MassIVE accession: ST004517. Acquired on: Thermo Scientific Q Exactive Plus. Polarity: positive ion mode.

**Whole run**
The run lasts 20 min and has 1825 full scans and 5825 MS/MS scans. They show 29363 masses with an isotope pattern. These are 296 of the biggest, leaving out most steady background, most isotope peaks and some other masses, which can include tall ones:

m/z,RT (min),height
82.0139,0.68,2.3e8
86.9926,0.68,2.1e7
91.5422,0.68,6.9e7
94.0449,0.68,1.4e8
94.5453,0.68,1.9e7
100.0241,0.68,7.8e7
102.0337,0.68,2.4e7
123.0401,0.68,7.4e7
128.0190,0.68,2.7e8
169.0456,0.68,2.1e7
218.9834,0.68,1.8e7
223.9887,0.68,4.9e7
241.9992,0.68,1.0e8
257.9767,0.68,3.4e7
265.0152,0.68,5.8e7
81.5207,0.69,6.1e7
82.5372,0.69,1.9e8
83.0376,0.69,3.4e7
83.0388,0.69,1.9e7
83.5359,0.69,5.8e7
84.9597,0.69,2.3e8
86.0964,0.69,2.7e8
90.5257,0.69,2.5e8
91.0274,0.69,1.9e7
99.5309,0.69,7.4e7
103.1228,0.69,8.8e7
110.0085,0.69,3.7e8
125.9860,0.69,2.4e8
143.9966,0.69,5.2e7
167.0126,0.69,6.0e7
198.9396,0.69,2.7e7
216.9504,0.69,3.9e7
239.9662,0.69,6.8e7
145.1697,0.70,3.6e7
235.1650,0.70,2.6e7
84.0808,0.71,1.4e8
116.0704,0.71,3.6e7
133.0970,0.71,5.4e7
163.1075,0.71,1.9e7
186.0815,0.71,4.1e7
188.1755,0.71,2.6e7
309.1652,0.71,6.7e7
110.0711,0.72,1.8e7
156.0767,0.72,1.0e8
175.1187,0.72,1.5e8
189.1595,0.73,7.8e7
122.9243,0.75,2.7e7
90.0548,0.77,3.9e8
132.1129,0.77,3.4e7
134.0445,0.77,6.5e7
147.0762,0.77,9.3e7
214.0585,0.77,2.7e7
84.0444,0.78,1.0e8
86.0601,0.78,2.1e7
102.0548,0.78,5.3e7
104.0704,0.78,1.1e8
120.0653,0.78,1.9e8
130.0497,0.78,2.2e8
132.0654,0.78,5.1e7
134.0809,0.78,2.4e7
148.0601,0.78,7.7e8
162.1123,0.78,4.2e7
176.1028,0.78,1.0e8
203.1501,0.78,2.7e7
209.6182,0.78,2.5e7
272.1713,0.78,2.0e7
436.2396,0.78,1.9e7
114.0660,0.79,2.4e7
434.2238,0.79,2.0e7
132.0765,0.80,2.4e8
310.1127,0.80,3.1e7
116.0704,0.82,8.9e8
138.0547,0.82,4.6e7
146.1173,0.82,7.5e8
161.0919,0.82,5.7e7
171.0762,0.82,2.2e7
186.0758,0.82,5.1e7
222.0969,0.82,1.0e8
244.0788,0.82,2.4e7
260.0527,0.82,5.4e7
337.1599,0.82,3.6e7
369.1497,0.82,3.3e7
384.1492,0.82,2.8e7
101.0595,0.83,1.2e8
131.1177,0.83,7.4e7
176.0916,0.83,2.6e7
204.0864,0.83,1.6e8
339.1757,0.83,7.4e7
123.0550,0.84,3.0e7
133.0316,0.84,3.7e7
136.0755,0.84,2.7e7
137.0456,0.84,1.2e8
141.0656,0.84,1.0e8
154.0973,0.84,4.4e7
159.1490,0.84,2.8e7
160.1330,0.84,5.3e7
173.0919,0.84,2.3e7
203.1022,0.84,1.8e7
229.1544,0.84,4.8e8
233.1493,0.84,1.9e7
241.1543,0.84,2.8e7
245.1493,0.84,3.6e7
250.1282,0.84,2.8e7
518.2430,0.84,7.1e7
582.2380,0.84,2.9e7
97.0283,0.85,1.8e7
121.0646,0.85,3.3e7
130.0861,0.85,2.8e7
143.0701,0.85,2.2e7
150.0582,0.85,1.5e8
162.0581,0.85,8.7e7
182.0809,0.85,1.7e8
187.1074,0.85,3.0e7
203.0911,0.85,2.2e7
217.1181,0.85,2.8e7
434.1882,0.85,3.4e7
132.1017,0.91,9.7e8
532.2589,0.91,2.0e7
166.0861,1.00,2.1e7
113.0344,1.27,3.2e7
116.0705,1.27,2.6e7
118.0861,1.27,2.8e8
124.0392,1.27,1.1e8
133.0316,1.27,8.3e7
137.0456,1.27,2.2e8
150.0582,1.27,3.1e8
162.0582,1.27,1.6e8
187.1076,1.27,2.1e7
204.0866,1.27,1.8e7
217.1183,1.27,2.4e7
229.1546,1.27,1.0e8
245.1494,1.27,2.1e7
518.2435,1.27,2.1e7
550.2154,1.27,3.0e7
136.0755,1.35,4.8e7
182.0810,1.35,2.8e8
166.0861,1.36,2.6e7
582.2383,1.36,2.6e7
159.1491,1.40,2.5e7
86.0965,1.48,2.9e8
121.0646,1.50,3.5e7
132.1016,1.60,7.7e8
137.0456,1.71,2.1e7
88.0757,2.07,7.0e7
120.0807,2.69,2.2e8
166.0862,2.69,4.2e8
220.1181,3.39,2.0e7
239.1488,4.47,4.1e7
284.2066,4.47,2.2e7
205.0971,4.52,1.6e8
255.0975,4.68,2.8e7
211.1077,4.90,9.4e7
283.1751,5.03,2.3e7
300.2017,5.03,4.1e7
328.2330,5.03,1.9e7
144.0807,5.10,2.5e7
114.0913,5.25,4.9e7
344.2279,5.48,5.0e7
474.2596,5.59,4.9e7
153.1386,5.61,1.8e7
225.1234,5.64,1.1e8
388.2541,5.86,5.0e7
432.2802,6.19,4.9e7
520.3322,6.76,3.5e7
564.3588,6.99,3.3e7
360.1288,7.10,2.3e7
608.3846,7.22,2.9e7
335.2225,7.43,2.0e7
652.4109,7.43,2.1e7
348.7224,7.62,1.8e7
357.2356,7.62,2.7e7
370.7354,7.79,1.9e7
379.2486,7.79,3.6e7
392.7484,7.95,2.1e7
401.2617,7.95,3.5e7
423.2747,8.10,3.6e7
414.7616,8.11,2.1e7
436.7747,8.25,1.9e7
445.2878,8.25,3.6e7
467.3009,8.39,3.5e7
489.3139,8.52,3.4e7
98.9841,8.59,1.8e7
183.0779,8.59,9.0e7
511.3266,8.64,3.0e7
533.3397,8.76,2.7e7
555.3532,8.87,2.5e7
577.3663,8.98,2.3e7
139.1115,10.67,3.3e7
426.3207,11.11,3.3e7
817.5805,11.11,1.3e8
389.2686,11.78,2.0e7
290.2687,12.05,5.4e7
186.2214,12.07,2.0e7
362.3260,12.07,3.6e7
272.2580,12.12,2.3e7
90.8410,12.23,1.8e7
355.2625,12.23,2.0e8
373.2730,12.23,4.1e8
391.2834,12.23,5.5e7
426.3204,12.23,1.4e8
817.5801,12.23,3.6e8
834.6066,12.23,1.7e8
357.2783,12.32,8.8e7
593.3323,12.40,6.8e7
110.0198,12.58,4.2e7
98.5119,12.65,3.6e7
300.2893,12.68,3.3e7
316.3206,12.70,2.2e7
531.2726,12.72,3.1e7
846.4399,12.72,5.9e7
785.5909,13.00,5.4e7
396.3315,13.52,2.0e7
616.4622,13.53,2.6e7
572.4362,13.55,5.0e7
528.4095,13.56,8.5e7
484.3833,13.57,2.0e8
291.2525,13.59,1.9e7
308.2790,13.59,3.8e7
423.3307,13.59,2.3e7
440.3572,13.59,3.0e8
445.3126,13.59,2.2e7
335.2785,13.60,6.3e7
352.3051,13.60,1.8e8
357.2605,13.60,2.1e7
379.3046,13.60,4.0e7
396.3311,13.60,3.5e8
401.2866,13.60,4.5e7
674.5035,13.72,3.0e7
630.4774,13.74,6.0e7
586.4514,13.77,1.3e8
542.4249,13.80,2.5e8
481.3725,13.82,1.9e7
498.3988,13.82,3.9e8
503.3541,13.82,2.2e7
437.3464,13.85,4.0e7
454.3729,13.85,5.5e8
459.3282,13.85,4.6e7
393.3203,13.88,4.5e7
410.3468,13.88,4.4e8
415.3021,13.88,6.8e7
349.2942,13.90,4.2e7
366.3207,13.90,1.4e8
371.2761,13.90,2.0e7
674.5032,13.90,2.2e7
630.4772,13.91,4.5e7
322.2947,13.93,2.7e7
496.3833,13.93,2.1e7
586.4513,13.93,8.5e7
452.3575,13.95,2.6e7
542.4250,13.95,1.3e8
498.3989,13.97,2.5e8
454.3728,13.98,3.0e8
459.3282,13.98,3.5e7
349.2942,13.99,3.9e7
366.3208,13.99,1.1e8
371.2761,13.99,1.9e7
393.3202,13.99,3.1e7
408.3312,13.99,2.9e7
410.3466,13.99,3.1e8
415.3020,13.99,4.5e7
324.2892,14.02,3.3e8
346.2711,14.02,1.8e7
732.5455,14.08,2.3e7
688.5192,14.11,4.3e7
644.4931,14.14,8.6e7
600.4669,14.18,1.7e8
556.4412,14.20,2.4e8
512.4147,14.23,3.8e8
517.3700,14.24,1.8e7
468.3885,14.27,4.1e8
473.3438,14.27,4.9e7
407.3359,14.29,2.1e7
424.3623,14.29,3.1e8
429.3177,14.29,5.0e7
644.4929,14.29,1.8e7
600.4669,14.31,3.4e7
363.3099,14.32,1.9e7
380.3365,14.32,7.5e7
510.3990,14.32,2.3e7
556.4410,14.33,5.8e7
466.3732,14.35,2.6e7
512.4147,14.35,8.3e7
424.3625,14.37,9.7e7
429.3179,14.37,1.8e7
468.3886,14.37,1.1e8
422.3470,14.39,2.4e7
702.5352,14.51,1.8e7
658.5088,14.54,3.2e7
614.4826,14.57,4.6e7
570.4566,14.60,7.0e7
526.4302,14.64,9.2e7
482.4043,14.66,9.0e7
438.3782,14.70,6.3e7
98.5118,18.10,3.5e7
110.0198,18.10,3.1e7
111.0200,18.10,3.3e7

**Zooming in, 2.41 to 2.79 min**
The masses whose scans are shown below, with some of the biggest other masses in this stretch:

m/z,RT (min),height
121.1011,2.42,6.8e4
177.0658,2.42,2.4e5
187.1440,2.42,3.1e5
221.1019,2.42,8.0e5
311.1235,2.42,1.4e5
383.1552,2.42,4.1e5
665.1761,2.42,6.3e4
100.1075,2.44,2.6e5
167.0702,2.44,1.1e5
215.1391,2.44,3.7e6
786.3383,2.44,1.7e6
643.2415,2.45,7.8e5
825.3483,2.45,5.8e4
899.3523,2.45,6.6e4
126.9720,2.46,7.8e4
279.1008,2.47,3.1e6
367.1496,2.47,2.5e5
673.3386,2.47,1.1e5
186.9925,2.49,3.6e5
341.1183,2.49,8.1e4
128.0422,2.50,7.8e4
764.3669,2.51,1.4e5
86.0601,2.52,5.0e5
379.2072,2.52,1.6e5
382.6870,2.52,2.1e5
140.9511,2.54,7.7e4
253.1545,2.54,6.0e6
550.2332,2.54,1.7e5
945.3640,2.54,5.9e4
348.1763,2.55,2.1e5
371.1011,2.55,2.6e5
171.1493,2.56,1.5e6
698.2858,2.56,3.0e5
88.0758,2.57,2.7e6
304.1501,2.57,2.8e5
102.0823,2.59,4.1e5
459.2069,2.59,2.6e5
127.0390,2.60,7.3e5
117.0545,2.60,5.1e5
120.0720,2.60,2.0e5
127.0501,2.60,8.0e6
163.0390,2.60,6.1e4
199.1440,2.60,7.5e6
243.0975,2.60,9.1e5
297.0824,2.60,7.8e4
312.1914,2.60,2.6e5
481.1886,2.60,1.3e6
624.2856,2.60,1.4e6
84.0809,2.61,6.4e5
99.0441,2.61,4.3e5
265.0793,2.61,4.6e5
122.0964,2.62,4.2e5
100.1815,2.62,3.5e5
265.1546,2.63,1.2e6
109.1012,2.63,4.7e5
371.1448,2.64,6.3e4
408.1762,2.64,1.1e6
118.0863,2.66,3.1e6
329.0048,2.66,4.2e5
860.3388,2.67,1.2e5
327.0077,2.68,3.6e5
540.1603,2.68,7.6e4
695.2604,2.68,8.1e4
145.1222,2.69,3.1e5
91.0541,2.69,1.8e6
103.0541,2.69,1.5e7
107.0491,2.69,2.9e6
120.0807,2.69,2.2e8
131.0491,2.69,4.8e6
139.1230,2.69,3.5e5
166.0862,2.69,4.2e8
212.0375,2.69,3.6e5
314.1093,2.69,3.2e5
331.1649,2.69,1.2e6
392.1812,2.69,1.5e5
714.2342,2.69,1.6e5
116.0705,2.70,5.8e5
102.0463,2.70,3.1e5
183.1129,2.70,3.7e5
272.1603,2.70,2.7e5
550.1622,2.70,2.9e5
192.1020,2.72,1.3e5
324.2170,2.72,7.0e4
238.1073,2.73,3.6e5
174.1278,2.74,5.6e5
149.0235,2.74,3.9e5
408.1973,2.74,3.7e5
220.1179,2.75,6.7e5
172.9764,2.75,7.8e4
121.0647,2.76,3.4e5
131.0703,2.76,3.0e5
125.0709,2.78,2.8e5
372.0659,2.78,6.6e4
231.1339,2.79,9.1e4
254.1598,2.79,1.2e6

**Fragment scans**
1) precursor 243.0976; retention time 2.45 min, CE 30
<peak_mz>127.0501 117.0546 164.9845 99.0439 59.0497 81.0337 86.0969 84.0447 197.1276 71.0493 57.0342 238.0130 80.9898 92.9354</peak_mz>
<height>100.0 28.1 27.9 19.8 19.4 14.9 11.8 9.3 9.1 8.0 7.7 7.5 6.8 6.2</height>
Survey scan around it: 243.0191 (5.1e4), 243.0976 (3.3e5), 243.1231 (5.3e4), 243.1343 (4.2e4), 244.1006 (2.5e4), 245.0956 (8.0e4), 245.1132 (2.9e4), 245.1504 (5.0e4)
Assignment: Likely Thymidine, Cc1cn(C2CC(O)C(CO)O2)c(=O)[nH]c1=O (C10H14N2O5, [M+H]+). Estimated probability 0.75. Class: Pyrimidine nucleosides.
Structure candidates for C10H14N2O5 [M+H]+, most likely first:
  75% Thymidine, Cc1cn(C2CC(O)C(CO)O2)c(=O)[nH]c1=O
  4% CC=C1C(=O)NC(=O)N1C1CC(O)C(CO)O1
  21% other
Assigned peaks:
  57.0342 C3H5O+
  59.0497 C3H7O+
  71.0493 C4H7O+
  81.0337 C5H5O+
  84.0447 C4H6NO+
  86.0969 C5H12N+
  99.0439 C5H7O2+
  117.0546 C5H9O3+
  127.0501 C5H7N2O2+

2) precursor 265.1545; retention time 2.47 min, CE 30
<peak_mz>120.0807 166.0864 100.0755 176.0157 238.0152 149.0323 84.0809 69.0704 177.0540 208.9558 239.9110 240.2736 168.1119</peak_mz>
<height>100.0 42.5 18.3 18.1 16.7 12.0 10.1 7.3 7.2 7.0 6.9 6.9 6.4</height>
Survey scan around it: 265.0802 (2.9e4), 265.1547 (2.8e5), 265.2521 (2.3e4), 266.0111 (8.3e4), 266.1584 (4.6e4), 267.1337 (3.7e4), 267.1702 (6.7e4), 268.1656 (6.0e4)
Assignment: C14H21N2O3+; most likely C14H20N2O3 as [M+H]+. No structure assigned. Estimated probability 0.94.
Structure candidates for C14H20N2O3 [M+H]+, most likely first:
  14% 2-(4-aminopentanoylamino)-3-phenylpropanoic acid, CC(N)CCC(=O)NC(Cc1ccccc1)C(=O)O
  14% 2-(5-aminopentanoylamino)-3-phenylpropanoic acid, NCCCCC(=O)NC(Cc1ccccc1)C(=O)O
  4% 2-[(4-amino-2-methylbutanoyl)amino]-3-phenylpropanoic acid, CC(CCN)C(=O)NC(Cc1ccccc1)C(=O)O
  68% other
Assigned peaks:
  69.0704 C5H9+
  84.0809 C5H10N+
  100.0755 C5H10NO+
  120.0807 C8H10N+
  166.0864 C9H12NO2+ loss of C5H9NO
  177.0540 C10H9O3+ loss of C4H12N2

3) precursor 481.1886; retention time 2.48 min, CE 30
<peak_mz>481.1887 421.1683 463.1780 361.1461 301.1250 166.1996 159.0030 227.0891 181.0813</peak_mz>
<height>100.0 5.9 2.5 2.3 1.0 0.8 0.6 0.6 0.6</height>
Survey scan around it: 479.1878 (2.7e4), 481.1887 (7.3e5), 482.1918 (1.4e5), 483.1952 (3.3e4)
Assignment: C18H34NaO13+; most likely C18H34O13 as [M+Na]+. No structure assigned. Estimated probability 0.93.
Assigned peaks:
  227.0891 C9H16NaO5+
  301.1250 C12H22NaO7+
  361.1461 C14H26NaO9+
  421.1683 C16H30NaO11+ loss of C2H4O2
  463.1780 C18H32NaO12+ loss of H2O
  481.1887 C18H34NaO13+ (precursor)

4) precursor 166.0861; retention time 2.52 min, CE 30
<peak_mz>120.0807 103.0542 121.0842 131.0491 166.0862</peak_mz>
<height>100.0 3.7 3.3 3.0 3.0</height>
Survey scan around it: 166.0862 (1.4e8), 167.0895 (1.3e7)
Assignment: Level 2: Phenylalanine | C9H11NO2 | [M+H]+ | NC(Cc1ccccc1)C(=O)O.
Assigned peaks:
  103.0542 C8H7+ loss of CH5NO2
  120.0807 C8H10N+ loss of CH2O2
  131.0491 C9H7O+ loss of H2O + NH3
  166.0862 C9H12NO2+ (precursor)

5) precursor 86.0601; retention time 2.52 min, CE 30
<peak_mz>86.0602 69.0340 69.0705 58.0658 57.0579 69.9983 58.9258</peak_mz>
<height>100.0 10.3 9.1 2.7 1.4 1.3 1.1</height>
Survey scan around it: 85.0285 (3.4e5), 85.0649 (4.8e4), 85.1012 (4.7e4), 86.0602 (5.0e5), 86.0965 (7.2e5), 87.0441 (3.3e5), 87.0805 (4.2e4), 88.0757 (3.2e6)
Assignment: C4H8NO+; most likely C4H7NO as [M+H]+. No structure assigned. Estimated probability 0.93.
Structure candidates, most likely first:
  12% 2-Pyrrolidinone, OC1=NCCC1 as [M+H]+
  4% gamma-Aminobutyric acid, NCCCC(=O)O as [M+H-H2O]+
  84% other
Assigned peaks:
  58.0658 C3H8N+ loss of CO
  69.0340 C4H5O+ loss of NH3
  86.0602 C4H8NO+ (precursor)

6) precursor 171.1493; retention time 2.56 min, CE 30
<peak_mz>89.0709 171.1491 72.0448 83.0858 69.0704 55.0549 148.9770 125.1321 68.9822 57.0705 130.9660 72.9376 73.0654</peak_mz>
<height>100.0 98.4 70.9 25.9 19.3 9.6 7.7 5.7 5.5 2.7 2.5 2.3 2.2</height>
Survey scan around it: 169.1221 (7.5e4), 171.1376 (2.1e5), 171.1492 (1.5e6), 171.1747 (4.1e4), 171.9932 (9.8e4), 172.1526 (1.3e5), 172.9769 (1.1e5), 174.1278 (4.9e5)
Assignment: C9H19N2O+; most likely C9H18N2O as [M+H]+. No structure assigned. Estimated probability 0.89.
Structure candidates for C9H18N2O [M+H]+, most likely first:
  28% 3-Cyclohexyl-1,1-dimethylurea, CN(C)C(=O)NC1CCCCC1
  72% other
Assigned peaks:
  55.0549 C4H7+
  69.0704 C5H9+
  72.0448 C3H6NO+ loss of C6H13N
  83.0858 C6H11+ loss of C3H8N2O
  89.0709 C3H9N2O+ loss of C6H10
  171.1491 C9H19N2O+ (precursor)

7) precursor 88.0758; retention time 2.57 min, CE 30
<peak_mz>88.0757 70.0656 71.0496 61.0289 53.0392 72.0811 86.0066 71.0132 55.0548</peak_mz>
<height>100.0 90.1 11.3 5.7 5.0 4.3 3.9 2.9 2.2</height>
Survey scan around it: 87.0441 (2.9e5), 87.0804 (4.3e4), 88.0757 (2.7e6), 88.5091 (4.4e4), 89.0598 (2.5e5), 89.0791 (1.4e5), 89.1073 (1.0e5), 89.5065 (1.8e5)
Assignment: C4H10NO+; most likely C4H9NO as [M+H]+. No structure assigned. Estimated probability 0.95.
Structure candidates for C4H9NO [M+H]+, most likely first:
  13% 3-iminobutan-2-ol, CC(=N)C(C)O
  8% 4-iminobutan-2-ol, CC(O)CC=N
  5% 4-iminobutan-1-ol, N=CCCCO
  74% other
Assigned peaks:
  53.0392 C4H5+ loss of H2O + NH3
  70.0656 C4H8N+ loss of H2O
  71.0496 C4H7O+ loss of NH3
  88.0757 C4H10NO+ (precursor)

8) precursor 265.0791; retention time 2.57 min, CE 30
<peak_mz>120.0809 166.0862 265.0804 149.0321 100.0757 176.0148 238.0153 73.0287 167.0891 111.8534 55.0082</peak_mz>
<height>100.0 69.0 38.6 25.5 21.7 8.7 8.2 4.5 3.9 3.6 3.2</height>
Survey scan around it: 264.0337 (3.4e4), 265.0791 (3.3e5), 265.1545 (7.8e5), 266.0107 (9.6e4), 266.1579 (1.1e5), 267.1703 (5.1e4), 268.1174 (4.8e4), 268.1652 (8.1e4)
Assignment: Elutes with scan 1, and the two masses fit one molecule, C10H14N2O5, as [M+H]+ there and [M+Na]+ here. Tentatively Thymidine, Cc1cn(C2CC(O)C(CO)O2)c(=O)[nH]c1=O (C10H14N2O5, [M+Na]+). Estimated probability 0.67. The spectrum may be mixed.
Structure candidates for C10H14N2O5 [M+Na]+, most likely first:
  67% Thymidine, Cc1cn(C2CC(O)C(CO)O2)c(=O)[nH]c1=O
  33% other
Assigned peaks:
  73.0287 C3H5O2+
  100.0757 C5H10NO+
  120.0809 C8H10N+
  149.0321 C5H6N2NaO2+
  166.0862 C9H12NO2+ loss of CH2NNaO3
  265.0804 C10H14N2NaO5+ (precursor)

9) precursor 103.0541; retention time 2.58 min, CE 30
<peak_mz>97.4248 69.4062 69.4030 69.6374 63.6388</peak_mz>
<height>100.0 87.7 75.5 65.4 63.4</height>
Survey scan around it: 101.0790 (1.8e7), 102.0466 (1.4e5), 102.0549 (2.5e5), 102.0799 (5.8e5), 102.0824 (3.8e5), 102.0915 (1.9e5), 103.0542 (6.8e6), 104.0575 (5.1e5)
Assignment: The ion is C8H7+. Possibly formed in the source. Some main peaks are unassigned, so the spectrum may be mixed.

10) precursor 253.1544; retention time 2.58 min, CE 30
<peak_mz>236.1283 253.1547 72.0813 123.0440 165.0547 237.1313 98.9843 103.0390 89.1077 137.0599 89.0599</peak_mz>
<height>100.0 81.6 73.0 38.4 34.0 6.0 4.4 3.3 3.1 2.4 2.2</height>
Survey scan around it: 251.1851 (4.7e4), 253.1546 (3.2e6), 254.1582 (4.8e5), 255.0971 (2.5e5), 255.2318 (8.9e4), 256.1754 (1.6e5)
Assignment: Likely N-(4-aminobutyl)-3-(3,4-dihydroxyphenyl)propanimidic acid, NCCCCNC(=O)CCc1ccc(O)c(O)c1 (C13H20N2O3, [M+H]+). Estimated probability 0.77.
Structure candidates for C13H20N2O3 [M+H]+, most likely first:
  77% N-(4-aminobutyl)-3-(3,4-dihydroxyphenyl)propanimidic acid, NCCCCNC(=O)CCc1ccc(O)c(O)c1
  23% other
Assigned peaks:
  72.0813 C4H10N+
  123.0440 C7H7O2+
  165.0547 C9H9O3+ loss of C4H12N2
  236.1283 C13H18NO3+ loss of NH3
  253.1547 C13H21N2O3+ (precursor)

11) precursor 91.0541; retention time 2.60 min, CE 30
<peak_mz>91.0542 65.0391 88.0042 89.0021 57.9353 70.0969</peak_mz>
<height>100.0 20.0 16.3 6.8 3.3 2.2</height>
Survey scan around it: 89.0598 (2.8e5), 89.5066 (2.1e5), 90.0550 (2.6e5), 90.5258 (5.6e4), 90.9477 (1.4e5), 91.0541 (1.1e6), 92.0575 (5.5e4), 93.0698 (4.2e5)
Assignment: Best ion formula, uncertain: C7H7+. This scan alone may not settle the call.

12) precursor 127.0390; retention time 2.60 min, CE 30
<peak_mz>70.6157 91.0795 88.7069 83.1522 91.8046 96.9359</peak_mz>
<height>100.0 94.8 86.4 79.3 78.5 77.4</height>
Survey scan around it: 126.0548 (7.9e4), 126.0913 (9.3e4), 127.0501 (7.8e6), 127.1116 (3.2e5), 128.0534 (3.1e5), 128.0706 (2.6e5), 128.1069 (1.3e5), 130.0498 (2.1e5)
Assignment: Best ion formula, uncertain: C6H7O3+. This scan alone may not settle the call. Some main peaks are unassigned, so the spectrum may be mixed. The spectrum may be mixed.

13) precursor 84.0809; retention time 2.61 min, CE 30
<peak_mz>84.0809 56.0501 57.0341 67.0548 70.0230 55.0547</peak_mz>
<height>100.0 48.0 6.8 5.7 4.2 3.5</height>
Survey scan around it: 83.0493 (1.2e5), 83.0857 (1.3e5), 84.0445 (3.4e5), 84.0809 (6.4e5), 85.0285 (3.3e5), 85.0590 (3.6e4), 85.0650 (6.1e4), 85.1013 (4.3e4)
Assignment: The ion is C5H10N+. Estimated probability 1.00.
Structure candidates, most likely first:
  21% Prolinol, OCC1CCCN1 as [M+H-H2O]+
  10% piperidin-3-ol, OC1CCCNC1 as [M+H-H2O]+
  5% Tetrahydropyridine, C1=CNCCC1 as [M+H]+
  64% other
Assigned peaks:
  55.0547 C4H7+ loss of CH3N
  56.0501 C3H6N+ loss of C2H4
  67.0548 C5H7+ loss of NH3
  84.0809 C5H10N+ (precursor)

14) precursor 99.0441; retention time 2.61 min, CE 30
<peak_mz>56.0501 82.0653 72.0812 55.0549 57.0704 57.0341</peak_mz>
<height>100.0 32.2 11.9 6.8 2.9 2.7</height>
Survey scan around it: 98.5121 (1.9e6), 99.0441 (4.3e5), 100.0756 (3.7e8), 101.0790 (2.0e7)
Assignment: Best ion formula, uncertain: C5H7O2+. Possibly formed in the source. Some main peaks are unassigned, so the spectrum may be mixed. The spectrum may be mixed.

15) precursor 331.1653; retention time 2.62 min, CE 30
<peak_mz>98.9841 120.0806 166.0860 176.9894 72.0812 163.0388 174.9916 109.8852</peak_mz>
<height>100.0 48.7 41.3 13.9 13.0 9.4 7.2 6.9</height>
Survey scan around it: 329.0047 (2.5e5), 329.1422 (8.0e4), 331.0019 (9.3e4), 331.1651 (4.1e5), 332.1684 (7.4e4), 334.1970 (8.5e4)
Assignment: Elutes with scan 4, and together they fit one molecule, C9H11NO2, as [M+H]+ there and [2M+H]+ here. So this ion is probably C18H23N2O4+.

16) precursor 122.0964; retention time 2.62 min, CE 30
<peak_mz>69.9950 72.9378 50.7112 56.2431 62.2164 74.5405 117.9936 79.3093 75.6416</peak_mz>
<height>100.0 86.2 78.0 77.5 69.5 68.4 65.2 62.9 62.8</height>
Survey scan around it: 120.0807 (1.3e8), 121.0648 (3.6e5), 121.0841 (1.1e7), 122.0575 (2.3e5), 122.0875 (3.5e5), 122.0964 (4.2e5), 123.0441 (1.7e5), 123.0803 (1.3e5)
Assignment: The ion is C8H12N+. Possibly formed in the source. Some main peaks are unassigned, so the spectrum may be mixed. The spectrum may be mixed.

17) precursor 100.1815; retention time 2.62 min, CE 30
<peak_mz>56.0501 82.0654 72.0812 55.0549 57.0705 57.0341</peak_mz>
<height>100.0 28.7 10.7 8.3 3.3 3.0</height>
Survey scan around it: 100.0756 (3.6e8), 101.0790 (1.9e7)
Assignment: No confident match or formula. The spectrum may be mixed.

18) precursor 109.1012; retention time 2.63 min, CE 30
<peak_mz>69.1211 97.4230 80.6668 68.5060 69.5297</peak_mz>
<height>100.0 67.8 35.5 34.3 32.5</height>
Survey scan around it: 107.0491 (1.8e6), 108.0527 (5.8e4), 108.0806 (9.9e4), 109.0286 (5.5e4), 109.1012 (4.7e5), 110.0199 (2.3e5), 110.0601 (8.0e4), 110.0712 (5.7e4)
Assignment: Best ion formula, uncertain: C8H13+. Another ion of the same compound would help confirm this. Some main peaks are unassigned, so the spectrum may be mixed.

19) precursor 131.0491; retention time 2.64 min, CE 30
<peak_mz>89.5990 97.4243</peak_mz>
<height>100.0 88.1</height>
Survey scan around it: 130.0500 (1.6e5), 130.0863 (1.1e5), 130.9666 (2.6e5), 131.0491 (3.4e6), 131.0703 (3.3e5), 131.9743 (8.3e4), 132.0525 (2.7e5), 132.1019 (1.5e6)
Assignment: Best ion formula, uncertain: C9H7O+. This scan alone may not settle the call. Some main peaks are unassigned, so the spectrum may be mixed.

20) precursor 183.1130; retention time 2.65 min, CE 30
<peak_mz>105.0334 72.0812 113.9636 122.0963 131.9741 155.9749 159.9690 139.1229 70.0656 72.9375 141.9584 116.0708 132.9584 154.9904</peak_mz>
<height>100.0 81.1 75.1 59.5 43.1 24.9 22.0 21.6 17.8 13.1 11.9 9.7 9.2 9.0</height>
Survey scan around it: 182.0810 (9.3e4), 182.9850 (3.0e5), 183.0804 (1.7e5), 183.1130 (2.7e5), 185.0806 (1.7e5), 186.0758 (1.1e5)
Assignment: Comes out with scan 4, and together they fit one molecule, C9H11NO2, as [M+H]+ there and [M+NH4]+ here. That would make the ion C9H15N2O2+.
Assigned peaks:
  70.0656 C4H8N+
  72.0812 C4H10N+
  105.0334 C7H5O+
  116.0708 C5H10NO2+ loss of C4H5N
  122.0963 C8H12N+ loss of CH3NO2
  139.1229 C8H15N2+ loss of CO2

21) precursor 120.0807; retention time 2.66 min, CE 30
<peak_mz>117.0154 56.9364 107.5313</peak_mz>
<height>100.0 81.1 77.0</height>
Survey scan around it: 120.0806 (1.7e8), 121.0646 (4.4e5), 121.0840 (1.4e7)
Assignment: Appears at about the same time as scan 4, which has this ion among its fragments, so it may be a piece formed before the scan. Going by this scan only: Best ion formula, uncertain: C8H10N+. Possibly formed in the source. Some main peaks are unassigned, so the spectrum may be mixed.

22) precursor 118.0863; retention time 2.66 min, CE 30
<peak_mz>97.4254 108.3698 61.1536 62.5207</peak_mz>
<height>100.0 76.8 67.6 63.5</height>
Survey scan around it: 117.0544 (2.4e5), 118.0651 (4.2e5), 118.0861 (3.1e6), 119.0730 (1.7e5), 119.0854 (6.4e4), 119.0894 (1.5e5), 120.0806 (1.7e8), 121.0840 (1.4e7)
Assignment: Best ion formula, uncertain: C5H12NO2+. This scan alone may not settle the call. Some main peaks are unassigned, so the spectrum may be mixed.

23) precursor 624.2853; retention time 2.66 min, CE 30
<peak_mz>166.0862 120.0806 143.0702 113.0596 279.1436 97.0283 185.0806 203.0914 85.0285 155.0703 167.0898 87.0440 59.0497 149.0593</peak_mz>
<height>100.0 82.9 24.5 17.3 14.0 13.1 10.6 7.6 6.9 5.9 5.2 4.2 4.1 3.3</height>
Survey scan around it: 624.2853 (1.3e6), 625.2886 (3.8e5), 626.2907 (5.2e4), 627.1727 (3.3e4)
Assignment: The ion is best explained as C27H46NO15+.
Assigned peaks:
  59.0497 C3H7O+
  85.0285 C4H5O2+
  87.0440 C4H7O2+
  97.0283 C5H5O2+
  113.0596 C6H9O2+
  143.0702 C7H11O3+
  155.0703 C8H11O3+
  166.0862 C9H12NO2+
  185.0806 C9H13O4+
  203.0914 C9H15O5+
  279.1436 C12H23O7+

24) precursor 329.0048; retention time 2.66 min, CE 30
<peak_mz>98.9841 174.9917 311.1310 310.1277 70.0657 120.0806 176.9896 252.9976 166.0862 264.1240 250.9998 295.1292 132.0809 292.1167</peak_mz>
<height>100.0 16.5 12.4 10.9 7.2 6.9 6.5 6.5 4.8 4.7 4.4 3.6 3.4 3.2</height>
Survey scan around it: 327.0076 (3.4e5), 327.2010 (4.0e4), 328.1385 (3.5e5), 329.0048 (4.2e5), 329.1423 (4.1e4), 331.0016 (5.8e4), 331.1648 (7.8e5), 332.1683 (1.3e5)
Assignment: Best ion formula, uncertain: C9H19Cl3O4P+. What was isolated is the M+2 isotope of that ion. Estimated probability 0.75.

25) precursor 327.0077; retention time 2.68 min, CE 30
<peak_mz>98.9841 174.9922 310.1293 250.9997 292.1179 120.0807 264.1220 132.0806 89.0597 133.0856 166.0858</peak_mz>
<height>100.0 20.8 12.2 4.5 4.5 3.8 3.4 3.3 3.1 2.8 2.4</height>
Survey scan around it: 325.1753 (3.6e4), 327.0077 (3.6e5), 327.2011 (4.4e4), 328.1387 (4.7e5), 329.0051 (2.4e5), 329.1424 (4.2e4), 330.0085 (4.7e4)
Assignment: Best ion formula, uncertain: C9H19Cl3O4P+. Estimated probability 0.80.
Structure candidates for C9H18Cl3O4P [M+H]+, most likely first:
  19% Tris(2-chloropropyl) phosphate, CC(Cl)COP(=O)(OCC(C)Cl)OCC(C)Cl
  17% Tris(1-chloro-2-propyl)phosphate, CC(CCl)OP(=O)(OC(C)CCl)OC(C)CCl
  6% bis(1-chloropropan-2-yl) 2-chloropropyl phosphate, CC(Cl)COP(=O)(OC(C)CCl)OC(C)CCl
  4% 1-chloropropan-2-yl bis(2-chloropropyl) phosphate, CC(Cl)COP(=O)(OCC(C)Cl)OC(C)CCl
  4% Tris(3-chloropropyl) phosphate, O=P(OCCCCl)(OCCCCl)OCCCCl
  50% other

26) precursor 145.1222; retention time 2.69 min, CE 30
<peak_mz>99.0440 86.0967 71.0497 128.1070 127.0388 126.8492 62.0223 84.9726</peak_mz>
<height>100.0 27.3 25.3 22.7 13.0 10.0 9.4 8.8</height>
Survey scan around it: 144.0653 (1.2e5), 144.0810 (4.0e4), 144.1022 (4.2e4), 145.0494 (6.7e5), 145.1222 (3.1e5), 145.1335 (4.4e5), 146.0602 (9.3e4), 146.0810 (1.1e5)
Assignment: Fragments with one fitting formula: 86.0967 C5H12N+, 71.0497 C4H7O+. The spectrum may be mixed.

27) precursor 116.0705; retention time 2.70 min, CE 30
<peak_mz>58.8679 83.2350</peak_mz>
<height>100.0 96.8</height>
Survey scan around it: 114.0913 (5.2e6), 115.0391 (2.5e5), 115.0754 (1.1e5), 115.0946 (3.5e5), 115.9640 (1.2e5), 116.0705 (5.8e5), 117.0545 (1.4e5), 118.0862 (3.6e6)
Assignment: Best ion formula, uncertain: C5H10NO2+. This scan alone may not settle the call. Some main peaks are unassigned, so the spectrum may be mixed.

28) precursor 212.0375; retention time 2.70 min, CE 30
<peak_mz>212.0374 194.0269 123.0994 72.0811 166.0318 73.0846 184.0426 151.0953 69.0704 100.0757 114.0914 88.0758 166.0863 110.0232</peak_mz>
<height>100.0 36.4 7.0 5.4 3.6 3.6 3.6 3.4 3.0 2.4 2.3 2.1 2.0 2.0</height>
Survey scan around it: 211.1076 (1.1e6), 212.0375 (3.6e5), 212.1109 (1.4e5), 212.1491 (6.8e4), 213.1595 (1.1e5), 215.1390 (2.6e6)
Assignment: Best ion formula, uncertain: C9H10NO3S+. Estimated probability 0.74.
Assigned peaks:
  110.0232 C5H4NO2+
  166.0318 C8H8NOS+ loss of CH2O2
  184.0426 C8H10NO2S+ loss of CO
  194.0269 C9H8NO2S+ loss of H2O
  212.0374 C9H10NO3S+ (precursor)

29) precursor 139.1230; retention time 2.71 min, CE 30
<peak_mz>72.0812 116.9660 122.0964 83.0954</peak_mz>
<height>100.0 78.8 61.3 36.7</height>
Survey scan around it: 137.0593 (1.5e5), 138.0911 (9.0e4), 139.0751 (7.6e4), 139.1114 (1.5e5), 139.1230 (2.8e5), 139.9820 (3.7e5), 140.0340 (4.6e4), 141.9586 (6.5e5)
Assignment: The ion is C8H15N2+. Estimated probability 1.00.
Structure candidates for C8H14N2 [M+H]+, most likely first:
  17% 4-pyrrol-1-ylbutan-1-amine, NCCCCn1cccc1
  83% other
Assigned peaks:
  72.0812 C4H10N+ loss of C4H5N
  122.0964 C8H12N+ loss of NH3

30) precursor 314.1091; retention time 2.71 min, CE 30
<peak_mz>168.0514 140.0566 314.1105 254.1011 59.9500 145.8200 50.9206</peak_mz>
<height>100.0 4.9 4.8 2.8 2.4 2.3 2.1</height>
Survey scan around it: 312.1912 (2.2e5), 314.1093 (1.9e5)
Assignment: Best ion formula, uncertain: C11H16N5O6+. Estimated probability 0.64.
Structure candidates for C11H15N5O6 [M+H]+, most likely first:
  17% COCC1OC(n2c(=O)[nH]c3c(=O)[nH]c(N)nc32)C(O)C1O
  6% COC1C(O)C(CO)OC1n1c(=O)[nH]c2c(=O)[nH]c(N)nc21
  5% CC1(O)C(O)C(CO)OC1n1c(=O)[nH]c2c(=O)[nH]c(N)nc21
  5% COC1C(O)C(CO)OC1n1c(=O)[nH]c2c(N)[nH]c(=O)nc21
  67% other
Assigned peaks:
  168.0514 C5H6N5O2+
  314.1105 C11H16N5O6+ (precursor)

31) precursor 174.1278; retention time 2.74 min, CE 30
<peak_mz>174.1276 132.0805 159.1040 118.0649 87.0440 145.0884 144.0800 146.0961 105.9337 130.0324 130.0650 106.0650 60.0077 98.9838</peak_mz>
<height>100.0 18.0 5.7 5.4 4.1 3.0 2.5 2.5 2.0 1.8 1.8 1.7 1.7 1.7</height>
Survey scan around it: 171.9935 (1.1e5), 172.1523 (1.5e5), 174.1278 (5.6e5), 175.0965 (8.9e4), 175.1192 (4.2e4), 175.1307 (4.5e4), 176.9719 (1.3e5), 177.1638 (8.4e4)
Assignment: Tentatively 2,2,4-Trimethyl-1,2-dihydroquinoline, CC1=CC(C)(C)Nc2ccccc21 (C12H15N, [M+H]+). Estimated probability 0.62.
Structure candidates for C12H15N [M+H]+, most likely first:
  62% 2,2,4-Trimethyl-1,2-dihydroquinoline, CC1=CC(C)(C)Nc2ccccc21
  38% other
Assigned peaks:
  106.0650 C7H8N+ loss of C5H8
  118.0649 C8H8N+ loss of C4H8
  130.0650 C9H8N+ loss of C3H8
  132.0805 C9H10N+ loss of C3H6
  144.0800 C10H10N+ loss of C2H6
  145.0884 C10H11N+•
  146.0961 C10H12N+ loss of C2H4
  159.1040 C11H13N+•
  174.1276 C12H16N+ (precursor)

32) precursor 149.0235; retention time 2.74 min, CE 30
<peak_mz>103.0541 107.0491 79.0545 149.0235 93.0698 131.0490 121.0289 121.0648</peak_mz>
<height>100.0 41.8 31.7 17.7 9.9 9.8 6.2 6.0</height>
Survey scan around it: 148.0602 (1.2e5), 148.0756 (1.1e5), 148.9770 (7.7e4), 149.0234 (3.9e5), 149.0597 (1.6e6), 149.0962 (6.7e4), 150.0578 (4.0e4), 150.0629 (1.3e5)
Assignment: The ion is C8H5O3+. This scan alone may not settle the call. Some main peaks are unassigned, so the spectrum may be mixed. The spectrum may be mixed.

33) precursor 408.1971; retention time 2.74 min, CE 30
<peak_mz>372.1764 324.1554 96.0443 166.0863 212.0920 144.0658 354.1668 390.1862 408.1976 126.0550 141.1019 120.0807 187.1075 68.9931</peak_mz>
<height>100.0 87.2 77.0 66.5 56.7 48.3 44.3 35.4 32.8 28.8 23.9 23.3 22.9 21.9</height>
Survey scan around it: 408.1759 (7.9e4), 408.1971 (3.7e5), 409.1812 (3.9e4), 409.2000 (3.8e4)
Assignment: C16H30N3O9+; most likely C16H29N3O9 as [M+H]+. No structure assigned. Estimated probability 0.96.
Assigned peaks:
  96.0443 C5H6NO+
  120.0807 C8H10N+
  126.0550 C6H8NO2+
  141.1019 C7H13N2O+
  144.0658 C6H10NO3+
  166.0863 C9H12NO2+
  187.1075 C8H15N2O3+
  212.0920 C10H14NO4+
  324.1554 C15H22N3O5+
  354.1668 C16H24N3O6+ loss of 3 H2O
  372.1764 C16H26N3O7+ loss of 2 H2O
  390.1862 C16H28N3O8+ loss of H2O
  408.1976 C16H30N3O9+ (precursor)

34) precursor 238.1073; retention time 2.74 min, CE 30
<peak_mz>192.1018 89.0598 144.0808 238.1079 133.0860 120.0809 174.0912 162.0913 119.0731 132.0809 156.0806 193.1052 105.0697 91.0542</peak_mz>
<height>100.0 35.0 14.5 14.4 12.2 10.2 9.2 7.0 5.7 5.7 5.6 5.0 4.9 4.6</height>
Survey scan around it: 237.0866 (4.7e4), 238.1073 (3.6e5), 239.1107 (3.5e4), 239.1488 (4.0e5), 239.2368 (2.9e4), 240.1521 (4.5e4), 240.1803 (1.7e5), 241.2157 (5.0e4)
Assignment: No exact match. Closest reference: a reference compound, O=C(O)C(Cc1ccccc1)NCC(O)CO ([M+H]+ 240.1230), shifted by -2.0157 (-H2). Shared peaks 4, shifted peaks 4. Formula C12H15NO4, [M+H]+. The link is tentative.
Assigned peaks:
  91.0542 C7H7+
  105.0697 C8H9+
  120.0809 C8H10N+
  132.0809 C9H10N+
  144.0808 C10H10N+ loss of C2H6O4
  156.0806 C11H10N+
  174.0912 C11H12NO+ loss of CH2O2 + H2O
  192.1018 C11H14NO2+ loss of CH2O2
  238.1079 C12H16NO4+ (precursor)

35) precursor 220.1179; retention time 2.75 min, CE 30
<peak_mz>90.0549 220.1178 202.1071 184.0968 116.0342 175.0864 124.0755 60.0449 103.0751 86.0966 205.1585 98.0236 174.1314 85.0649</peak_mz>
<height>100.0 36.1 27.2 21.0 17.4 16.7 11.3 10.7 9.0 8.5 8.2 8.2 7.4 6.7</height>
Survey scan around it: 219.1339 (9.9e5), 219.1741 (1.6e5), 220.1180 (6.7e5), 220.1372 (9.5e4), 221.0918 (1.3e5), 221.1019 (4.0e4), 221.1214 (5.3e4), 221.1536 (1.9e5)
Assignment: Tentative: pantothenic acid (C9H17NO5, [M+H]+), CC(C)(CO)C(O)C(=O)NCCC(=O)O, or a close isomer.
Assigned peaks:
  85.0649 C5H9O+
  86.0966 C5H12N+
  90.0549 C3H8NO2+
  98.0236 C4H4NO2+
  103.0751 C5H11O2+
  116.0342 C4H6NO3+
  124.0755 C7H10NO+
  184.0968 C9H14NO3+ loss of 2 H2O
  202.1071 C9H16NO4+ loss of H2O
  220.1178 C9H18NO5+ (precursor)

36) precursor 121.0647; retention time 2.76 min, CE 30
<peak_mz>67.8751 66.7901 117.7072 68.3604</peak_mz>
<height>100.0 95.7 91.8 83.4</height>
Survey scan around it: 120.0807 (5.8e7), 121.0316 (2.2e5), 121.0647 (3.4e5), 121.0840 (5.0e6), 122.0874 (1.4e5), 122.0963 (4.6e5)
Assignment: Best ion formula, uncertain: C8H9O+. Possibly formed in the source. Some main peaks are unassigned, so the spectrum may be mixed. The spectrum may be mixed.

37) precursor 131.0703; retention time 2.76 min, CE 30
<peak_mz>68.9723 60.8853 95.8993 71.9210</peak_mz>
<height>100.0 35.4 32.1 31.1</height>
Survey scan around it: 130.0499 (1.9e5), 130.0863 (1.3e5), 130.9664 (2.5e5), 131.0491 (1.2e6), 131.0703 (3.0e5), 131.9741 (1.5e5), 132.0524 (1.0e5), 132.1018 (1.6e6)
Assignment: Best ion formula, uncertain: C6H11O3+. Some main peaks are unassigned, so the spectrum may be mixed. The spectrum may be mixed.

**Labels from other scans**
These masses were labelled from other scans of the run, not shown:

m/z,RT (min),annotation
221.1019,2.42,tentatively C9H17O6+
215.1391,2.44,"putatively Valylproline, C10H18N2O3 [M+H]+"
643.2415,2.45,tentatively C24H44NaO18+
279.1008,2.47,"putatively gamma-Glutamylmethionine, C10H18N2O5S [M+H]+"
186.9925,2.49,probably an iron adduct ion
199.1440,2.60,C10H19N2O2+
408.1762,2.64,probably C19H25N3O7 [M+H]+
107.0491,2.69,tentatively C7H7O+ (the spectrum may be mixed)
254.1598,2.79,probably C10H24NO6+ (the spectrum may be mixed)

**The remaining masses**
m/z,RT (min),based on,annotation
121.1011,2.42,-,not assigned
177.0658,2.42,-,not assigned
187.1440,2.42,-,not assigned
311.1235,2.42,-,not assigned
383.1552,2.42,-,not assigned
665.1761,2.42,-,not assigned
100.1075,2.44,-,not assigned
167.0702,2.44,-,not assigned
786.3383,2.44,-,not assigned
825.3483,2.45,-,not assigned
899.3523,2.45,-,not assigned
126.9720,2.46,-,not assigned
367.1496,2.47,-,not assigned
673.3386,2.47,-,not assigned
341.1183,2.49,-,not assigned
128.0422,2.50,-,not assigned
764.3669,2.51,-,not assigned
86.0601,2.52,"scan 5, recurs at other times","probably C4H7NO [M+H]+ (perhaps background, or a peak's tail)"
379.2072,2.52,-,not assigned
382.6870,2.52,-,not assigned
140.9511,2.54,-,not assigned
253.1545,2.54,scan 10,"likely N-(4-aminobutyl)-3-(3,4-dihydroxyphenyl)propanimidic acid, C13H20N2O3 [M+H]+"
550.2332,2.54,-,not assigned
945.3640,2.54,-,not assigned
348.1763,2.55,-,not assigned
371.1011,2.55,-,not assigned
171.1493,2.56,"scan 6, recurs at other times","probably C9H18N2O [M+H]+ (perhaps background, or a peak's tail)"
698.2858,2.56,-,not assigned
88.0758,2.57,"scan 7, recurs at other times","probably C4H9NO [M+H]+ (perhaps background, or a peak's tail)"
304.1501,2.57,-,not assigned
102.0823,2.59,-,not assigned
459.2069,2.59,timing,probably [M+H]+ of the molecule that gives 481.1886 (C18H34O13)
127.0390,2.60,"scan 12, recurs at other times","tentatively C6H7O3+ (the spectrum may be mixed) (perhaps background, or a peak's tail)"
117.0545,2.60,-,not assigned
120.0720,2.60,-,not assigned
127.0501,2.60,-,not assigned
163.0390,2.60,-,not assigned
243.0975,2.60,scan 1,"likely Thymidine, C10H14N2O5 [M+H]+"
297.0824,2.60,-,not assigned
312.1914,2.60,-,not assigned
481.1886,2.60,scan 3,probably C18H34O13 [M+Na]+
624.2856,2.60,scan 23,C27H46NO15+
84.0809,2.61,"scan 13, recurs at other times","C5H10N+ (perhaps background, or a peak's tail)"
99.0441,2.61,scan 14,tentatively C5H7O2+ (the spectrum may be mixed)
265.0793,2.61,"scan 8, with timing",probably [M+Na]+ of the molecule that gives 243.0975 (likely Thymidine)
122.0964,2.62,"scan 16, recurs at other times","probably C8H12N+ (the spectrum may be mixed) (perhaps background, or a peak's tail)"
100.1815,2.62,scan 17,not assigned
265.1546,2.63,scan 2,probably C14H20N2O3 [M+H]+
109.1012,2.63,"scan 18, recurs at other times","tentatively C8H13+ (the spectrum may be mixed) (perhaps background, or a peak's tail)"
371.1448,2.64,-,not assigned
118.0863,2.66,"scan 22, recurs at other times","tentatively C5H12NO2+ (the spectrum may be mixed) (perhaps background, or a peak's tail)"
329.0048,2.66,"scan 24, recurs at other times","perhaps an isotope peak of C9H19Cl3O4P+ (perhaps background, or a peak's tail)"
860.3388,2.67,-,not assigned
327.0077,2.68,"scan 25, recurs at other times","tentatively C9H19Cl3O4P+ (perhaps background, or a peak's tail)"
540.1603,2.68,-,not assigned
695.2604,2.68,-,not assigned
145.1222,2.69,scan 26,not assigned
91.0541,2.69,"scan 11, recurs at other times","tentatively C7H7+ (perhaps background, or a peak's tail)"
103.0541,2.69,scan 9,probably C8H7+ (the spectrum may be mixed)
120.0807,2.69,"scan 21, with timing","C8H10N+, probably an in-source fragment of the molecule that gives 166.0862 (putatively Phenylalanine)"
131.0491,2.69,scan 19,tentatively C9H7O+ (the spectrum may be mixed)
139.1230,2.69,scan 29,C8H15N2+
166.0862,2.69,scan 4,"putatively Phenylalanine, C9H11NO2 [M+H]+"
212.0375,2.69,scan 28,tentatively C9H10NO3S+
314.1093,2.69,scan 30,tentatively C11H16N5O6+
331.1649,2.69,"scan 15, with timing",probably [2M+H]+ of the molecule that gives 166.0862 (putatively Phenylalanine)
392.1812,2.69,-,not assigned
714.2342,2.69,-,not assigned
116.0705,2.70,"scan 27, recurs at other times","tentatively C5H10NO2+ (the spectrum may be mixed) (perhaps background, or a peak's tail)"
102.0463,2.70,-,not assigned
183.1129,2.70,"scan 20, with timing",probably [M+NH4]+ of the molecule that gives 166.0862 (putatively Phenylalanine)
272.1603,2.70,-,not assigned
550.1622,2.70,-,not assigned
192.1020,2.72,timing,probably an in-source fragment of the molecule that gives 238.1073 (C12H15NO4)
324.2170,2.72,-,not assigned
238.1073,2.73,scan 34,probably C12H15NO4 [M+H]+
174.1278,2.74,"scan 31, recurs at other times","tentatively 2,2,4-Trimethyl-1,2-dihydroquinoline, C12H15N [M+H]+, usually a lab contaminant (perhaps background, or a peak's tail)"
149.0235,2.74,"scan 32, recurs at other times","probably C8H5O3+ (the spectrum may be mixed) (perhaps background, or a peak's tail)"
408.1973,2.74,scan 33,probably C16H29N3O9 [M+H]+
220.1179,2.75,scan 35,"tentatively pantothenic acid or an isomer, C9H17NO5 [M+H]+"
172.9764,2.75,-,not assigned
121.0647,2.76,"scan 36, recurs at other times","tentatively C8H9O+ (the spectrum may be mixed) (perhaps background, or a peak's tail)"
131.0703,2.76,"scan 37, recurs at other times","tentatively C6H11O3+ (the spectrum may be mixed) (perhaps background, or a peak's tail)"
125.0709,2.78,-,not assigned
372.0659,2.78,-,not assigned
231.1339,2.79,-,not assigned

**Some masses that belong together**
- At 2.60 min, 2 masses probably come from one molecule, likely Thymidine (C10H14N2O5): 243.0975 [M+H]+ and 265.0793 [M+Na]+.
- At 2.60 min, 2 masses probably come from one molecule, C18H34O13: 481.1886 [M+Na]+ and 459.2069 [M+H]+.
- At 2.69 min, 4 masses probably come from one molecule, putatively Phenylalanine (C9H11NO2): 166.0862 [M+H]+, 183.1129 [M+NH4]+, 331.1649 [2M+H]+ and 120.0807 fragment.
- At 2.73 min, 2 masses probably come from one molecule, C12H15NO4: 238.1073 [M+H]+ and 192.1020 fragment.